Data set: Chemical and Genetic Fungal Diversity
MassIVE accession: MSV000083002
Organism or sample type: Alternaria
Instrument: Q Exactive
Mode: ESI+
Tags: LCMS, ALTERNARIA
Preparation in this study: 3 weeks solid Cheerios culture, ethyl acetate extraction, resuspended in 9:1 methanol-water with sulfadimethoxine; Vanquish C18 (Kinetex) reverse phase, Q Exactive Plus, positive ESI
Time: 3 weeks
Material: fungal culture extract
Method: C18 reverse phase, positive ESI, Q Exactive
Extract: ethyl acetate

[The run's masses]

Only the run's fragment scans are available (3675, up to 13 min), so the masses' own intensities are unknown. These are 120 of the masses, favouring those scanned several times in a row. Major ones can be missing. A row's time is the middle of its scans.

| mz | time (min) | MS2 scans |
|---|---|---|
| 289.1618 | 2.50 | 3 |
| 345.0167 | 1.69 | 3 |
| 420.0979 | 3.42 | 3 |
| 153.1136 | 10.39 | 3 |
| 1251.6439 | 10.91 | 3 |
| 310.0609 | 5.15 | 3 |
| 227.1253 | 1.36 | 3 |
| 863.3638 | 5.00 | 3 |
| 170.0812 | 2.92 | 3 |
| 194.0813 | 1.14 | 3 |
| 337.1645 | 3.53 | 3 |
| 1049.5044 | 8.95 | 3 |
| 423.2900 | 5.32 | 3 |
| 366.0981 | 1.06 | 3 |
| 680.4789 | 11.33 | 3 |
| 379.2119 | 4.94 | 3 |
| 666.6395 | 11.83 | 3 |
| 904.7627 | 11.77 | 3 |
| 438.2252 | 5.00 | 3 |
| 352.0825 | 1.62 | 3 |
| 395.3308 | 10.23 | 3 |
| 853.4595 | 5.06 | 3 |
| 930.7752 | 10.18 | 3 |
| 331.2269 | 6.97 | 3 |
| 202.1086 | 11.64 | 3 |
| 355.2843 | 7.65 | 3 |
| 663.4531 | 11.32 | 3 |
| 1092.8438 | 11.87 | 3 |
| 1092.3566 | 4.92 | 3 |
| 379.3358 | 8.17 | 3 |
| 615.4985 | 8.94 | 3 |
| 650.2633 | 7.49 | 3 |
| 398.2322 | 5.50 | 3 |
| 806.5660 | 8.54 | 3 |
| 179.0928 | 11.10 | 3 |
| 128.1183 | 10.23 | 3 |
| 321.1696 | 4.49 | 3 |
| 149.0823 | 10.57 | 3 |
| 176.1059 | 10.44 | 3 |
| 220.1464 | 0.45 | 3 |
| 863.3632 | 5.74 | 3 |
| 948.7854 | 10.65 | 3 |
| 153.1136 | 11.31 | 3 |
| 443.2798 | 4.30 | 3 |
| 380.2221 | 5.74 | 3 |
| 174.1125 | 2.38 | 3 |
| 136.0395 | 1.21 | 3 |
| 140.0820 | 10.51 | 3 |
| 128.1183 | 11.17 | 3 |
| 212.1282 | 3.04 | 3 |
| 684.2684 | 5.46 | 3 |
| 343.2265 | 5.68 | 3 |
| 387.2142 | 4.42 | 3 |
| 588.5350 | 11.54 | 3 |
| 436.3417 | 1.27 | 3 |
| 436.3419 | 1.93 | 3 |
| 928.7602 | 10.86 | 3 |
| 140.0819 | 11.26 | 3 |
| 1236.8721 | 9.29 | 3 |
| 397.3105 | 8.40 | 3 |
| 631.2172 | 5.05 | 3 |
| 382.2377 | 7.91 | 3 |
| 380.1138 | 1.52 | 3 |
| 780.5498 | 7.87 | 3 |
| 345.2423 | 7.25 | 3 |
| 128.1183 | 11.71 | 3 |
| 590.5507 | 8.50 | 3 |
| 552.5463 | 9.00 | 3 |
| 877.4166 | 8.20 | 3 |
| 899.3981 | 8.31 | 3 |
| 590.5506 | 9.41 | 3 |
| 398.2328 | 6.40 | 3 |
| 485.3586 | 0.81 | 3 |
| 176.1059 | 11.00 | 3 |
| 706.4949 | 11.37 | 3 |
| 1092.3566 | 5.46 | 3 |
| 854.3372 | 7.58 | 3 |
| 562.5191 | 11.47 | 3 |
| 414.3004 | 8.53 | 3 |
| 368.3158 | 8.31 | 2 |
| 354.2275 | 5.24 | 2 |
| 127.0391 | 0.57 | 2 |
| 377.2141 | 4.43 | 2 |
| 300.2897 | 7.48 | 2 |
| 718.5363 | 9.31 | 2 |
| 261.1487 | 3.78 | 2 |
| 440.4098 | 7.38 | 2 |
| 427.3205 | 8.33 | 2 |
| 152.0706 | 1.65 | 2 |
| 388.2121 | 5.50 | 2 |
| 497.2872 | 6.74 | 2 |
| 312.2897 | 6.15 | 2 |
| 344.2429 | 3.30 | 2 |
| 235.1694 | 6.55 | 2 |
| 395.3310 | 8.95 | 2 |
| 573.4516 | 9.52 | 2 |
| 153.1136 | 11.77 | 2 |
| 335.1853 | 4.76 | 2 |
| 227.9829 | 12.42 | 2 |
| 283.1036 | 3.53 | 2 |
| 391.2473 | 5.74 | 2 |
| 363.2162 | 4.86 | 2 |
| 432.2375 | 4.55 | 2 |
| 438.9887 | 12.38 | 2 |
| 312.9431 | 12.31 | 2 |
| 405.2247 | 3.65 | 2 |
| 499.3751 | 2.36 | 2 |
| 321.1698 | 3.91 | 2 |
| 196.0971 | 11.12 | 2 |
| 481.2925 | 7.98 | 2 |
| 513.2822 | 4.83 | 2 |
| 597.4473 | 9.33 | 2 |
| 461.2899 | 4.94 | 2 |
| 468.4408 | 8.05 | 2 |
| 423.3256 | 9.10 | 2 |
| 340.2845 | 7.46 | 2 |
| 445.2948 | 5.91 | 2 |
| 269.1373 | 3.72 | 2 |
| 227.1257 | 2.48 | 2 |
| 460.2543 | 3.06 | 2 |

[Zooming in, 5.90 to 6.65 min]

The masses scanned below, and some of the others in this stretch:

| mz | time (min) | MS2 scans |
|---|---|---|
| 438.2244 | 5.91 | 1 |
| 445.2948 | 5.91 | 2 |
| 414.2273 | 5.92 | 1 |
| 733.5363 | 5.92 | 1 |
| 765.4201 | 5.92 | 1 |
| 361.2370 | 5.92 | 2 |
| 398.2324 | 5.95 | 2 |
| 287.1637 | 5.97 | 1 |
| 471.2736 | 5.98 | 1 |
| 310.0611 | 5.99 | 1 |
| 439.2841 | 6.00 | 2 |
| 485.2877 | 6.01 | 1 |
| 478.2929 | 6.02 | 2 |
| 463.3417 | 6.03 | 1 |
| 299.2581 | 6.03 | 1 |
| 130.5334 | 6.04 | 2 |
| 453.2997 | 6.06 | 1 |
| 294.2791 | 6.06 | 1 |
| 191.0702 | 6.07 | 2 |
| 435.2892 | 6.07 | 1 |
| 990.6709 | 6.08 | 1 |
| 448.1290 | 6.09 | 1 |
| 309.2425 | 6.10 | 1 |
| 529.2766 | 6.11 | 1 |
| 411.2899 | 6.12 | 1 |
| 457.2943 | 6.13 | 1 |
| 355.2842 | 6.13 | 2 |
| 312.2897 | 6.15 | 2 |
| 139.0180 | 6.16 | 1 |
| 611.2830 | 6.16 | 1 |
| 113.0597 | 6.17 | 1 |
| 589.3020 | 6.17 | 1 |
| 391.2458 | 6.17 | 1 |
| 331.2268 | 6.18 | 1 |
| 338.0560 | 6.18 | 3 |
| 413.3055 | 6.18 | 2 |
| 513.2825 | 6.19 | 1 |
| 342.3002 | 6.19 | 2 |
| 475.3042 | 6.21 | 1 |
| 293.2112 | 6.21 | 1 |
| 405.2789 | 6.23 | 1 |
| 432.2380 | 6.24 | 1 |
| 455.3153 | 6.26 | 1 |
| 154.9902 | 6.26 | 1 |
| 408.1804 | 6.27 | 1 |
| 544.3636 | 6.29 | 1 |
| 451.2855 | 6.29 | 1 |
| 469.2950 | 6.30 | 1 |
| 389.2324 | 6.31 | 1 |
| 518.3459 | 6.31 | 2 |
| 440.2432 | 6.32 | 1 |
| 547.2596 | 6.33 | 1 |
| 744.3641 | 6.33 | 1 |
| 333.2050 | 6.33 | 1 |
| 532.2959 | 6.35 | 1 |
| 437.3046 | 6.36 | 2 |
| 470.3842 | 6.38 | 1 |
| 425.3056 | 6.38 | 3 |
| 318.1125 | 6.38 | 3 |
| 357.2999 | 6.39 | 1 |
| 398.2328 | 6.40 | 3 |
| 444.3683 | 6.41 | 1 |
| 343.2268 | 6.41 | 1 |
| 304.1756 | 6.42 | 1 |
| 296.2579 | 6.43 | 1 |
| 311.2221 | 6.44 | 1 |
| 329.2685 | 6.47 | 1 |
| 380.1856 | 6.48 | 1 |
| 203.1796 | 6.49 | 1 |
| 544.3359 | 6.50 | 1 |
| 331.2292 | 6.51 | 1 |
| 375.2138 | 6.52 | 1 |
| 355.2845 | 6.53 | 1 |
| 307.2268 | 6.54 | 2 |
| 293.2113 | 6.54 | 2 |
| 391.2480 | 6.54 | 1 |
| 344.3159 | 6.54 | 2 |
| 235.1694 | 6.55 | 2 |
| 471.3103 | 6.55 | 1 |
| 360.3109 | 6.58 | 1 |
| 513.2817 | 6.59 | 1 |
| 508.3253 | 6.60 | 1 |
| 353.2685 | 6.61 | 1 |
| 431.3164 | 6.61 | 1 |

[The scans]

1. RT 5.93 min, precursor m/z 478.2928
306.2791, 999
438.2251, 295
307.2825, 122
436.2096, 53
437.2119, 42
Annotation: Tentatively GP-NAE 18:2, CCCCCC=CCC=CCCCCCCCC(=O)NCCOP(=O)(O)OCC(O)CO or a related isomer (C23H44NO7P, [M+H]+).
Peak formulas, by exact mass:
- 306.2791 C20H36NO+

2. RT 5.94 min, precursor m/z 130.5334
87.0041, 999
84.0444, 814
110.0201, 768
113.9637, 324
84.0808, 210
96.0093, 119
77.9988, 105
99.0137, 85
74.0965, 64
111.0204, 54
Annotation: Not annotated.

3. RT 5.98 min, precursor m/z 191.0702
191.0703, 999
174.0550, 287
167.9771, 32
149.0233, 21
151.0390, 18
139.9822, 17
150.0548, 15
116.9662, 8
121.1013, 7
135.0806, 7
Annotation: The ion is C11H11O3+. This scan alone may not settle the call.

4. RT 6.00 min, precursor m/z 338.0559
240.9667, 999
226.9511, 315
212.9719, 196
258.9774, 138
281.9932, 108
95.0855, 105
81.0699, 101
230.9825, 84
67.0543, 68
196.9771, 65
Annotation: Reads as inorganic or metal-containing ion.

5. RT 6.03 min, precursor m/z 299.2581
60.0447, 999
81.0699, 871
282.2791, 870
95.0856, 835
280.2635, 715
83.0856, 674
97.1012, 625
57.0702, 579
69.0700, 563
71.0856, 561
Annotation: Likely formula C18H34O3 ([M+H]+, ion C18H35O3+).
Peak formulas, by exact mass:
- 97.1012 C7H13+
- 95.0856 C7H11+
- 83.0856 C6H11+
- 81.0699 C6H9+
- 71.0856 C5H11+
- 69.0700 C5H9+
- 57.0702 C4H9+
Possible structures for C18H34O3 [M+H]+ (probability):
- FA 18:1+1O, CCCCCCCCC1OC1CCCCCCCC(=O)O 0.08
- not listed 0.92

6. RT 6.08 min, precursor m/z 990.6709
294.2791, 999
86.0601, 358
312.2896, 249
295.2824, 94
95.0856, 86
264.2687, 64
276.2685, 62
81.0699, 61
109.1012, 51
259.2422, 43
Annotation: Small ions: 109.1012 C8H13+, 95.0856 C7H11+, 86.0601 C4H8NO+, 81.0699 C6H9+.

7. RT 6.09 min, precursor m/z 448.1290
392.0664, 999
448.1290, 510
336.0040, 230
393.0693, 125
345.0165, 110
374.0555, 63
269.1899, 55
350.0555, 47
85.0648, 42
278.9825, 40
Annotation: Reads as metal adduct ion.

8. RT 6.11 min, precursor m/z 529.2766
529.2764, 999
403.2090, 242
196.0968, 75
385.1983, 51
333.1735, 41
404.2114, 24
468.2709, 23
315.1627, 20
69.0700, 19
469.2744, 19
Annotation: Likely formula C28H42O8 ([M+Na]+, ion C28H42NaO8+). This scan alone may not settle the call.
Peak formulas, by exact mass:
- 529.2764 precursor
- 403.2090 C21H32NaO6+
- 385.1983 C21H30NaO5+
- 69.0700 C5H9+

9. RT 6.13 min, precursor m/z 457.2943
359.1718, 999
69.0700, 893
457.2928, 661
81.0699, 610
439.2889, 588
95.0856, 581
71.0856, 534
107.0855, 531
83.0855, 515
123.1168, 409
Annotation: Ion formula probably C28H41O5+. This scan alone may not settle the call.
Peak formulas, by exact mass:
- 457.2928 precursor
- 123.1168 C9H15+
- 107.0855 C8H11+
- 95.0856 C7H11+
- 83.0855 C6H11+
- 81.0699 C6H9+
- 71.0856 C5H11+
- 69.0700 C5H9+

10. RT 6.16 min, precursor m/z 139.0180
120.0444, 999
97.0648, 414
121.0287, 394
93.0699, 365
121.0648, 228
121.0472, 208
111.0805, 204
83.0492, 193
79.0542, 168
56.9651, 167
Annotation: Probably not a sample metabolite as such: calcium adduct ion, CaC4H7N2O+. This scan alone may not settle the call.

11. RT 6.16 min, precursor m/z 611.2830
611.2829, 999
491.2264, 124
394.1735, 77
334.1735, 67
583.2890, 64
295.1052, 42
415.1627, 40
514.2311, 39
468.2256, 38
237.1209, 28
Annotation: Ion formula probably C33H40N4NaO6+.
Peak formulas, by exact mass:
- 611.2829 precursor
- 583.2890 C32H40N4NaO5+
- 514.2311 C28H33N3NaO5+
- 491.2264 C25H32N4NaO5+
- 468.2256 C27H31N3NaO3+
- 394.1735 C20H25N3NaO4+
- 334.1735 C15H25N3NaO4+
- 295.1052 C15H16N2NaO3+
- 237.1209 C10H18N2NaO3+
Possible structures for C33H40N4O6 [M+Na]+ (probability):
- CC(C)C1NC(=O)C2CCCN2C(=O)C(Cc2ccccc2)NC(=O)C(Cc2ccccc2)OC(=O)C2CCCN2C1=O (in silico) 0.13
- not listed 0.87

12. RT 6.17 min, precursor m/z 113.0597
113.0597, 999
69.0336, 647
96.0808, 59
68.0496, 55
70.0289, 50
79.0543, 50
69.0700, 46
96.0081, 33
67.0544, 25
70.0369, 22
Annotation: [M+H-H2O]+ of C6H10O3; best candidate, uncertain: (Hydroxyethyl)methacrylate, C=C(C)C(=O)OCCO.
Peak formulas, by exact mass:
- 113.0597 precursor
- 69.0700 C5H9+
- 69.0336 C4H5O+
Possible structures for C6H10O3 [M+H-H2O]+ (probability):
- (Hydroxyethyl)methacrylate, C=C(C)C(=O)OCCO 0.67
- not listed 0.33

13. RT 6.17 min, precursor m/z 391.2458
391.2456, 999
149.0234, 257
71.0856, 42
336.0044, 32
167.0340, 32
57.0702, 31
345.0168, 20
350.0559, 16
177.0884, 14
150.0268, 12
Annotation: Ion formula probably C21H36NaO5+. This scan alone may not settle the call.
Peak formulas, by exact mass:
- 391.2456 precursor
- 177.0884 C9H14NaO2+
- 167.0340 C8H7O4+
- 149.0234 C8H5O3+
- 71.0856 C5H11+
- 57.0702 C4H9+

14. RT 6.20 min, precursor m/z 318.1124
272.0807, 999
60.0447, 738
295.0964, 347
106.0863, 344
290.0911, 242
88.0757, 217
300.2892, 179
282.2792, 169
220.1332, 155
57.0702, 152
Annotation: Small ions: 106.0863 C4H12NO2+, 88.0757 C4H10NO+, 60.0447 C2H6NO+, 57.0702 C4H9+.

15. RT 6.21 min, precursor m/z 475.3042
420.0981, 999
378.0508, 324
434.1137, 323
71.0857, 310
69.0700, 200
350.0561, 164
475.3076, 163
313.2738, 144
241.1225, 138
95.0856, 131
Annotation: The ion is C28H43O6+. This scan alone may not settle the call. Some main peaks are unassigned, so the spectrum may be mixed.

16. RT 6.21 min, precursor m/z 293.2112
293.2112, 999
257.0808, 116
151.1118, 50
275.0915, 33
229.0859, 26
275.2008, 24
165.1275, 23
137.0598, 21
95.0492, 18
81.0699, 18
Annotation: The ion is C18H29O3+.
Peak formulas, by exact mass:
- 293.2112 precursor
- 275.2008 C18H27O2+
- 165.1275 C11H17O+
- 151.1118 C10H15O+
- 137.0598 C8H9O2+
- 95.0492 C6H7O+
- 81.0699 C6H9+

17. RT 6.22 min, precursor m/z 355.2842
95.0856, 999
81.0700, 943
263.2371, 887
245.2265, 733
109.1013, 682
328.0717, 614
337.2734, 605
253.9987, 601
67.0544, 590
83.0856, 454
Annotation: Likely formula C21H38O4 ([M+H]+, ion C21H39O4+).
Peak formulas, by exact mass:
- 337.2734 C21H37O3+
- 263.2371 C18H31O+
- 245.2265 C18H29+
- 109.1013 C8H13+
- 95.0856 C7H11+
- 83.0856 C6H11+
- 81.0700 C6H9+
- 67.0544 C5H7+

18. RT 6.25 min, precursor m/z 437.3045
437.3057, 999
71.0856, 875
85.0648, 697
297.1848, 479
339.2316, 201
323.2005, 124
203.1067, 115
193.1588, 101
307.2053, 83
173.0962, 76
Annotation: Ion formula probably C29H41O3+.
Peak formulas, by exact mass:
- 437.3057 precursor
- 339.2316 C23H31O2+
- 323.2005 C22H27O2+
- 307.2053 C22H27O+
- 297.1848 C20H25O2+
- 203.1067 C13H15O2+
- 193.1588 C13H21O+
- 173.0962 C12H13O+
- 85.0648 C5H9O+
- 71.0856 C5H11+

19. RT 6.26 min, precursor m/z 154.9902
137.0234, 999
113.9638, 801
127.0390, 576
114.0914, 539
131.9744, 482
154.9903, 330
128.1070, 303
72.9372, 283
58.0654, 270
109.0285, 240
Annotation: Probably not a sample metabolite as such: iron adduct ion, FeC4H7N2O+. This scan alone may not settle the call.

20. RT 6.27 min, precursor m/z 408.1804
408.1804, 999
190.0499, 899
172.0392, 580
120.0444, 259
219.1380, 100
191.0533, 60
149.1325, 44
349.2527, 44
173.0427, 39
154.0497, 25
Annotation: Ion formula probably C24H26NO5+.
Peak formulas, by exact mass:
- 408.1804 precursor
- 219.1380 C14H19O2+
- 190.0499 C10H8NO3+
- 172.0392 C10H6NO2+
- 149.1325 C11H17+
- 120.0444 C7H6NO+

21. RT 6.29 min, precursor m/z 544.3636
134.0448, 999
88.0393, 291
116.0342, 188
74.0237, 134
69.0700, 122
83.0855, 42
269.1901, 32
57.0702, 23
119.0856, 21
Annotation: Ion formula probably C32H50NO6+. This scan alone may not settle the call.
Peak formulas, by exact mass:
- 134.0448 C4H8NO4+
- 116.0342 C4H6NO3+
- 88.0393 C3H6NO2+
- 83.0855 C6H11+
- 74.0237 C2H4NO2+
- 69.0700 C5H9+

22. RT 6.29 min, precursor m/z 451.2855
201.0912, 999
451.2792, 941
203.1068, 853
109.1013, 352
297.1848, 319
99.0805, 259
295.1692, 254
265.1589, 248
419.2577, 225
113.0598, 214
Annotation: Candidate ion formulas, none certain: C29H39O4+ 0.72. If C29H39O4+: fragment formulas: 419.2577 C28H35O3+, 297.1848 C20H25O2+, 295.1692 C20H23O2+, 265.1589 C19H21O+, 203.1068 C13H15O2+, 201.0912 C13H13O2+, 113.0598 C6H9O2+, 109.1013 C8H13+, 99.0805 C6H11O+.

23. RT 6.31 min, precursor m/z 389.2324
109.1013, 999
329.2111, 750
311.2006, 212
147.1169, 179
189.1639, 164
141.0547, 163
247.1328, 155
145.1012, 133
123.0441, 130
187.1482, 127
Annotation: Likely formula C23H32O5 ([M+H]+, ion C23H33O5+).
Peak formulas, by exact mass:
- 329.2111 C21H29O3+
- 311.2006 C21H27O2+
- 247.1328 C15H19O3+
- 189.1639 C14H21+
- 187.1482 C14H19+
- 147.1169 C11H15+
- 145.1012 C11H13+
- 141.0547 C7H9O3+
- 123.0441 C7H7O2+
- 109.1013 C8H13+
Possible structures for C23H32O5 [M+H]+ (probability):
- Tricycloalternarene b, CC(=O)OCC(C)=CCCC(C)C1=CCC2(C)OC3=C(CC12)C(=O)C(O)CC3 0.11
- CC(=O)OC(C)(C)C=CCC(C)C1=CCC2(C)OC3=C(CC12)C(=O)C(O)CC3 (in silico) 0.04
- CC(=O)OCC(C)=CCCC(C)C1=CCC2(C)OC3=C(CC12)C(=O)CCC3O (in silico) 0.04
- not listed 0.81

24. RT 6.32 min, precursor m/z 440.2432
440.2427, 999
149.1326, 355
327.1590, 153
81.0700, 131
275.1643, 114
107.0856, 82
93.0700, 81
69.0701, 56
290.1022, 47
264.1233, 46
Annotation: Ion formula probably C26H34NO5+.
Peak formulas, by exact mass:
- 440.2427 precursor
- 327.1590 C20H23O4+
- 290.1022 C15H16NO5+
- 275.1643 C17H23O3+
- 264.1233 C14H18NO4+
- 149.1326 C11H17+
- 107.0856 C8H11+
- 93.0700 C7H9+
- 81.0700 C6H9+
- 69.0701 C5H9+

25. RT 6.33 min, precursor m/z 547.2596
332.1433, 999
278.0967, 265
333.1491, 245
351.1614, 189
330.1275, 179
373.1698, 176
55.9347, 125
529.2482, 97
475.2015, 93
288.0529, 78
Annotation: Candidate ion formulas, none certain: C35H35N2O4+ 0.85. The first would be C35H34N2O4 as [M+H]+. If C35H35N2O4+: assigned product ions: 529.2482 C35H33N2O3+, 475.2015 C31H27N2O3+, 373.1698 C27H21N2+, 332.1433 C25H18N+, 330.1275 C25H16N+, 278.0967 C21H12N+.

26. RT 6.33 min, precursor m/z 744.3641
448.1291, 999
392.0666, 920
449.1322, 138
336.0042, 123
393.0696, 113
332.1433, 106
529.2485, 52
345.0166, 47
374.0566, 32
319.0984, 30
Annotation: Unassigned.

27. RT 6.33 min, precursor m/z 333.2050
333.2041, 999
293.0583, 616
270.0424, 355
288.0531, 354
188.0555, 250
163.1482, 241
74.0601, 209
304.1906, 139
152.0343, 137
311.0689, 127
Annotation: Ion formula probably C18H30NaO4+. This scan alone may not settle the call. Some main peaks are unassigned, so the spectrum may be mixed.

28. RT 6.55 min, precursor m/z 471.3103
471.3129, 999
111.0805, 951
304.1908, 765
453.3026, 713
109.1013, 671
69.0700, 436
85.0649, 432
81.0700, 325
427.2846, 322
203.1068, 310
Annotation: The ion is C29H43O5+.
Peak formulas, by exact mass:
- 471.3129 precursor
- 427.2846 C27H39O4+
- 203.1068 C13H15O2+
- 111.0805 C7H11O+
- 109.1013 C8H13+
- 85.0649 C5H9O+
- 81.0700 C6H9+
- 69.0700 C5H9+

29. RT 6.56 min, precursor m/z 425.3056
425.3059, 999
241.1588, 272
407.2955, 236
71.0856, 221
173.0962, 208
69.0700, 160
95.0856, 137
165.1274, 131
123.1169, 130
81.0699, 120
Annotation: The ion is C28H41O3+.
Peak formulas, by exact mass:
- 425.3059 precursor
- 407.2955 C28H39O2+
- 241.1588 C17H21O+
- 173.0962 C12H13O+
- 165.1274 C11H17O+
- 123.1169 C9H15+
- 95.0856 C7H11+
- 81.0699 C6H9+
- 71.0856 C5H11+
- 69.0700 C5H9+

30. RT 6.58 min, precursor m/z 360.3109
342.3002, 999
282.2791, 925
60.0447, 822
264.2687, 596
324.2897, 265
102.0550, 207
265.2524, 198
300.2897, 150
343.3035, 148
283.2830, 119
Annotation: [M+H]+ of Cer 20:0;O3, C20H41NO4; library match, given at the level the spectrum supports.
Peak formulas, by exact mass:
- 342.3002 C20H40NO3+
- 324.2897 C20H38NO2+
- 300.2897 C18H38NO2+
- 282.2791 C18H36NO+
- 265.2524 C18H33O+
- 264.2687 C18H34N+
- 102.0550 C4H8NO2+
- 60.0447 C2H6NO+

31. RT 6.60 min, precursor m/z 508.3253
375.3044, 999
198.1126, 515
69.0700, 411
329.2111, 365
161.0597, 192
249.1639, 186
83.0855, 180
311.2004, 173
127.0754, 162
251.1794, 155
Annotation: Small ions: 127.0754 C7H11O2+, 83.0855 C6H11+, 69.0700 C5H9+.

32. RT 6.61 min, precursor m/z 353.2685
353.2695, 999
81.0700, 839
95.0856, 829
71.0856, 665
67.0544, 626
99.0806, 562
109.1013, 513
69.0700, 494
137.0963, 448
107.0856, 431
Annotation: The ion is C21H37O4+.
Peak formulas, by exact mass:
- 353.2695 precursor
- 137.0963 C9H13O+
- 109.1013 C8H13+
- 107.0856 C8H11+
- 99.0806 C6H11O+
- 95.0856 C7H11+
- 81.0700 C6H9+
- 71.0856 C5H11+
- 69.0700 C5H9+
- 67.0544 C5H7+

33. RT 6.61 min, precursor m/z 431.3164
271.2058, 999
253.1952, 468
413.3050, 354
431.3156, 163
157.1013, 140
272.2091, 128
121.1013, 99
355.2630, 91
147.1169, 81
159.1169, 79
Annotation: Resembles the [M+H]+ spectrum of diosgenin (CC1CCC2(OC1)OC1CC3C4CC=C5CC(O)CCC5(C)C4CCC3(C)C1C2C, m/z 415.3207); the precursor differs by +O. That gives C27H42O4 ([M+H]+). Reads as an extra oxygen (hydroxylated or oxidized form). The link is tentative.
Peak formulas, by exact mass:
- 431.3156 precursor
- 271.2058 C19H27O+
- 253.1952 C19H25+
- 159.1169 C12H15+
- 157.1013 C12H13+
- 147.1169 C11H15+

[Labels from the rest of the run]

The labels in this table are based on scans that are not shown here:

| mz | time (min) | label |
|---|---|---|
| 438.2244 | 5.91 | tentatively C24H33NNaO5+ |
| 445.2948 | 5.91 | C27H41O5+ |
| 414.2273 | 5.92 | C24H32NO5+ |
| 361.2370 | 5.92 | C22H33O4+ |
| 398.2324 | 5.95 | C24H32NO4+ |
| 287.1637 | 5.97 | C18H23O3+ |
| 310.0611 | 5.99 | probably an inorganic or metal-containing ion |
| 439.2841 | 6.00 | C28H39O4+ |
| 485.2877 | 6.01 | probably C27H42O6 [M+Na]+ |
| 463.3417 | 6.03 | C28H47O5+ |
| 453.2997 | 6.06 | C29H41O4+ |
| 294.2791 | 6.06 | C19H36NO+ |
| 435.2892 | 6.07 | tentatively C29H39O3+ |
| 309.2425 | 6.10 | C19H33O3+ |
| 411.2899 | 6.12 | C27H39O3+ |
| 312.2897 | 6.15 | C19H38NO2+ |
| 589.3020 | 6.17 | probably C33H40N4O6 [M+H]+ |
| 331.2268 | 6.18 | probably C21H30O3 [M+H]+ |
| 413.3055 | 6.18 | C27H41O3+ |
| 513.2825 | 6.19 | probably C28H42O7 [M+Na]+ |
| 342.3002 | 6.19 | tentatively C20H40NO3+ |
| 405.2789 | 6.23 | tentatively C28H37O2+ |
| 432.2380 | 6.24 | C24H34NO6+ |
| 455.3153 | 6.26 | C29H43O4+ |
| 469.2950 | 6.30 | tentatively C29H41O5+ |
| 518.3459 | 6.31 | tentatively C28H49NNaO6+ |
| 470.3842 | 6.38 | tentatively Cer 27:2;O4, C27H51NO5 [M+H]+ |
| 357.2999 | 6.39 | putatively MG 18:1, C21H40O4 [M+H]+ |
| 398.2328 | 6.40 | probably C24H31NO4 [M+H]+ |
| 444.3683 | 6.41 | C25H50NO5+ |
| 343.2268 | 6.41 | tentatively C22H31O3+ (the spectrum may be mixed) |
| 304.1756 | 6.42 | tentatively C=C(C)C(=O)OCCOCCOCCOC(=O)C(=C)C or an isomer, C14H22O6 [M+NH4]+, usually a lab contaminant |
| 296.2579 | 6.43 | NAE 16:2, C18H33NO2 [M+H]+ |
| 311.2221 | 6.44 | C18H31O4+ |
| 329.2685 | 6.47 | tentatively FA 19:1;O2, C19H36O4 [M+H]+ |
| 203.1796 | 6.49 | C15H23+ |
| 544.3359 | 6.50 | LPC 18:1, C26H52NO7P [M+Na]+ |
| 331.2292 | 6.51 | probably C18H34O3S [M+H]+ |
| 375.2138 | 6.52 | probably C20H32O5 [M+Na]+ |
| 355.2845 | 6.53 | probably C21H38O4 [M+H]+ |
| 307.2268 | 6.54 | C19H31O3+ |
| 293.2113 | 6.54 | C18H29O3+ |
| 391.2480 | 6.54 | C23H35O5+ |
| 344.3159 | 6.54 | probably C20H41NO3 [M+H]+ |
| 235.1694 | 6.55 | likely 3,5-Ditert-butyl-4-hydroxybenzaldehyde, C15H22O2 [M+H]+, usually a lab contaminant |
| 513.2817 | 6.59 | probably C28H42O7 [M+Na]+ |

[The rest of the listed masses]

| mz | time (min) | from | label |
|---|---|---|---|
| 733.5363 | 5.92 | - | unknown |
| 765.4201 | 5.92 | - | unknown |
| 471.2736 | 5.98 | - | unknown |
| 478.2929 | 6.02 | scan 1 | tentatively GP-NAE 18:2 or an isomer, C23H44NO7P [M+H]+ |
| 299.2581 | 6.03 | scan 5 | probably C18H34O3 [M+H]+ |
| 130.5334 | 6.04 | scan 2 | unknown |
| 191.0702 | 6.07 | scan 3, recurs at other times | probably C11H11O3+ (perhaps background, or a peak's tail) |
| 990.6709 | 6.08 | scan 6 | unknown |
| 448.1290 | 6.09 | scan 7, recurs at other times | probably a metal adduct ion (perhaps background, or a peak's tail) |
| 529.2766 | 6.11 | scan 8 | probably C28H42O8 [M+Na]+ |
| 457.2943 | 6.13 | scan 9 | tentatively C28H41O5+ |
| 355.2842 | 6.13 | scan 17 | probably C21H38O4 [M+H]+ |
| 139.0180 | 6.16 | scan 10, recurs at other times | probably a calcium adduct ion (perhaps background, or a peak's tail) |
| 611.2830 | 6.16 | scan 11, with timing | probably [M+Na]+ of the molecule that gives 589.3020 (C33H40N4O6) |
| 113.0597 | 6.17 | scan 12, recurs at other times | tentatively (Hydroxyethyl)methacrylate, C6H10O3 [M+H-H2O]+, usually a lab contaminant (perhaps background, or a peak's tail) |
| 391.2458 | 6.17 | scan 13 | tentatively C21H36NaO5+ |
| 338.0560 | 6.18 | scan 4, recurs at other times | probably an inorganic or metal-containing ion (perhaps background, or a peak's tail) |
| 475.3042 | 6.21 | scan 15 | probably C28H43O6+ (the spectrum may be mixed) |
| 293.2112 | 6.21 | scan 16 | C18H29O3+ |
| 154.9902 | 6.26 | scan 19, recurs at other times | probably an iron adduct ion (perhaps background, or a peak's tail) |
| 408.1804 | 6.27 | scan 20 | tentatively C24H26NO5+ |
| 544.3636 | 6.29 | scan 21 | tentatively C32H50NO6+ |
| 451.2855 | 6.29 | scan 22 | unknown |
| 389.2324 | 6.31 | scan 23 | probably C23H32O5 [M+H]+ |
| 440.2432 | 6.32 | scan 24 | tentatively C26H34NO5+ |
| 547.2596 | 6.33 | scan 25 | unknown |
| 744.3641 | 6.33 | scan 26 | unknown |
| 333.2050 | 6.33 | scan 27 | tentatively C18H30NaO4+ (the spectrum may be mixed) |
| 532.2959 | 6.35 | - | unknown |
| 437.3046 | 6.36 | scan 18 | tentatively C29H41O3+ |
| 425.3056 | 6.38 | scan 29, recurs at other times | C28H41O3+ (perhaps background, or a peak's tail) |
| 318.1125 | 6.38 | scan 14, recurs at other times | unknown (perhaps background, or a peak's tail) |
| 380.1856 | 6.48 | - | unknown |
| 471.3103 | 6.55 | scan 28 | C29H43O5+ |
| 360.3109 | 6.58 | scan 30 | putatively Cer 20:0;O3, C20H41NO4 [M+H]+ |
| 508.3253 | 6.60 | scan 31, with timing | probably [M+NH4]+ of the molecule that gives 513.2817 (C28H42O7) |
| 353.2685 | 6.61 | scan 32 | C21H37O4+ |
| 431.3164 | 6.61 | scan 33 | probably C27H42O4 [M+H]+ |

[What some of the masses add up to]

- At 6.17 min, 2 masses probably come from one molecule, C33H40N4O6: 589.3020 [M+H]+ and 611.2830 [M+Na]+.
- At 6.59 min, 2 masses probably come from one molecule, C28H42O7: 513.2817 [M+Na]+ and 508.3253 [M+NH4]+.